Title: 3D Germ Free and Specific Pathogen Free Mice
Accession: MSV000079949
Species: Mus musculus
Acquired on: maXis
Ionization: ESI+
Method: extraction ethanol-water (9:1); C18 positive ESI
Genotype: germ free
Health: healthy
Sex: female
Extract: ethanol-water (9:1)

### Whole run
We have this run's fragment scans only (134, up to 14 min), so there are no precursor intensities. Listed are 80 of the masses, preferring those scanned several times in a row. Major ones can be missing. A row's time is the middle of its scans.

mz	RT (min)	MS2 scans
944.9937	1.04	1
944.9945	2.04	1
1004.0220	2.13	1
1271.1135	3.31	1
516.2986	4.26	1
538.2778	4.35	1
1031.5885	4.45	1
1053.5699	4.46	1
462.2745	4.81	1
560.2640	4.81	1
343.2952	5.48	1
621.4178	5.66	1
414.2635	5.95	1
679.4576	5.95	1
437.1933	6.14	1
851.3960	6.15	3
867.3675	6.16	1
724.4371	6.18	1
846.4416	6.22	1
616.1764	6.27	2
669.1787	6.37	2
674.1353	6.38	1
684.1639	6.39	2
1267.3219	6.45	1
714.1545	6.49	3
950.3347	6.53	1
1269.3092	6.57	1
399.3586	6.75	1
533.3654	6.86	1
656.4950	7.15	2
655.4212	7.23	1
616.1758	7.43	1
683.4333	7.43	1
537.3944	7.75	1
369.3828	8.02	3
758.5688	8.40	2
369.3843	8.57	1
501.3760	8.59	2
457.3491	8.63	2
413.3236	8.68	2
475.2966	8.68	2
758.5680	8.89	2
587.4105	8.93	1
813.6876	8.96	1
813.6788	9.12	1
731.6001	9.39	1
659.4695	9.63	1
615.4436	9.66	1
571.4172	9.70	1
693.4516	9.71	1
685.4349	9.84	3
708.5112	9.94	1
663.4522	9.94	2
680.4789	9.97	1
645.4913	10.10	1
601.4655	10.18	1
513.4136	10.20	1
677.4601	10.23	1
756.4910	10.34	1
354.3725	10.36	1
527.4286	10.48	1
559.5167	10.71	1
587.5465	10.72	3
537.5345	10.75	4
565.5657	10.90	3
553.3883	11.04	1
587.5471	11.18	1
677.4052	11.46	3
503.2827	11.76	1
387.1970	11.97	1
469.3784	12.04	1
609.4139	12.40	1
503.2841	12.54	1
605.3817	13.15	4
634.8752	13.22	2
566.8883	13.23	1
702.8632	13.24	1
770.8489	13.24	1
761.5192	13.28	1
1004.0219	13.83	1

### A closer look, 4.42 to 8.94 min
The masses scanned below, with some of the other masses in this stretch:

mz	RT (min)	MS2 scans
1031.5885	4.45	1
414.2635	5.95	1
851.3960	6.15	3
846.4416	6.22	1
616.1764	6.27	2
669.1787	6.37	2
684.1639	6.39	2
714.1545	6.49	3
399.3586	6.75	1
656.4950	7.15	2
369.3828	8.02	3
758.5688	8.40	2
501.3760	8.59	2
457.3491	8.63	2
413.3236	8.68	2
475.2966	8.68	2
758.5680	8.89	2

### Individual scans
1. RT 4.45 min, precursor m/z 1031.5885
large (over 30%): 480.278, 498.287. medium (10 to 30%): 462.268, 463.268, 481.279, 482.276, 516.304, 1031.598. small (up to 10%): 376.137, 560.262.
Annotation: Composition C52H91N2O14S2+; not identified further. Confidence 0.97. Likely class: Steroids and steroid derivatives.

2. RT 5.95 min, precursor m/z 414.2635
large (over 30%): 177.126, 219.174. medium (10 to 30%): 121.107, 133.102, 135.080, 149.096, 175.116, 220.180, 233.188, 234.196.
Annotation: Composition C25H36NO4+; not identified further. Confidence 0.96.
Peak formulas, by exact mass: 219.174 C15H23O+ (C10H13NO3 lost); 149.096 C10H13O+; 135.080 C9H11O+; 133.102 C10H13+

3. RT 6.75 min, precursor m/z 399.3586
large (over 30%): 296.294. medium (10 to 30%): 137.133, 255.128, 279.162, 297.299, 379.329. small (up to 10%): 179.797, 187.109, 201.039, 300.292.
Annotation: Likely formula C23H46N2O3 ([M+H]+, ion C23H47N2O3+). Confidence 0.90.
Possible structures for C23H46N2O3 [M+H]+ (probability): pendecamaine, CCCCCCCCCCCCCCCC(=O)NCCC[N+](C)(C)CC(=O)[O-], p=49%; something else, p=51%
Peak formulas, by exact mass: 296.294 C19H38NO+ (C4H9NO2 lost); 137.133 C10H17+

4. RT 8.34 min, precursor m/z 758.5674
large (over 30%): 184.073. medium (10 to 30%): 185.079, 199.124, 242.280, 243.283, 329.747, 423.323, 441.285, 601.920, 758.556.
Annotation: Fragments are those of a phosphatidylcholine. Mass fits PC 34:2, C42H80NO8P, as [M+H]+. Only the total of carbons and double bonds is known.
Peak formulas, by exact mass: 423.323 C22H48O5P+; 184.073 C5H15NO4P+

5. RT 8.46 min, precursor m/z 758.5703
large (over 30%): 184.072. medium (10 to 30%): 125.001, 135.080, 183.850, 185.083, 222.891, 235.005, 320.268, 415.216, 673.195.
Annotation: Lipid: PC 34:2 (C42H80NO8P, [M+H]+).
Peak formulas, by exact mass: 185.083 C12H11NO+•; 184.072 C5H15NO4P+; 135.080 C9H11O+

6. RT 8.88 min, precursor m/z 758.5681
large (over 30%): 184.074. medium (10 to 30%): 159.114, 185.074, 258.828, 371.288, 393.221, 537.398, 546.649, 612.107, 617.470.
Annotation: phosphatidylcholine; PC 34:2; C42H80NO8P; [M+H]+.
Peak formulas, by exact mass: 184.074 C5H15NO4P+

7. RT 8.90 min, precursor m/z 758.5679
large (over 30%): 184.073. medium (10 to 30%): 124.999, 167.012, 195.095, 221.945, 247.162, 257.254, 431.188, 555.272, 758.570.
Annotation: Level 3: PC 34:2 | C42H80NO8P | [M+H]+. Sum composition; the individual chains are not resolved.
Peak formulas, by exact mass: 758.570 C42H81NO8P+ (precursor); 184.073 C5H15NO4P+; 124.999 C2H6O4P+

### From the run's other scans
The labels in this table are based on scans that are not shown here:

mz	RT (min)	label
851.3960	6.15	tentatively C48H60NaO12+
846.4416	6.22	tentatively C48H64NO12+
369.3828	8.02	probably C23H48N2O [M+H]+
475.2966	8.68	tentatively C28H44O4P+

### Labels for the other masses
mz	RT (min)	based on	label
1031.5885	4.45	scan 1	C52H91N2O14S2+
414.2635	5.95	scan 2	C25H36NO4+
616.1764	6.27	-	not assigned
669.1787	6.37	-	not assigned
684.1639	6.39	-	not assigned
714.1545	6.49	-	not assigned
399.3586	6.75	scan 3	probably C23H46N2O3 [M+H]+
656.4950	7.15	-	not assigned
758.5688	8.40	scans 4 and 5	PC 34:2, C42H80NO8P [M+H]+
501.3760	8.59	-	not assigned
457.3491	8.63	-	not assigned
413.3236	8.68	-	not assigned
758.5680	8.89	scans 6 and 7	PC 34:2, C42H80NO8P [M+H]+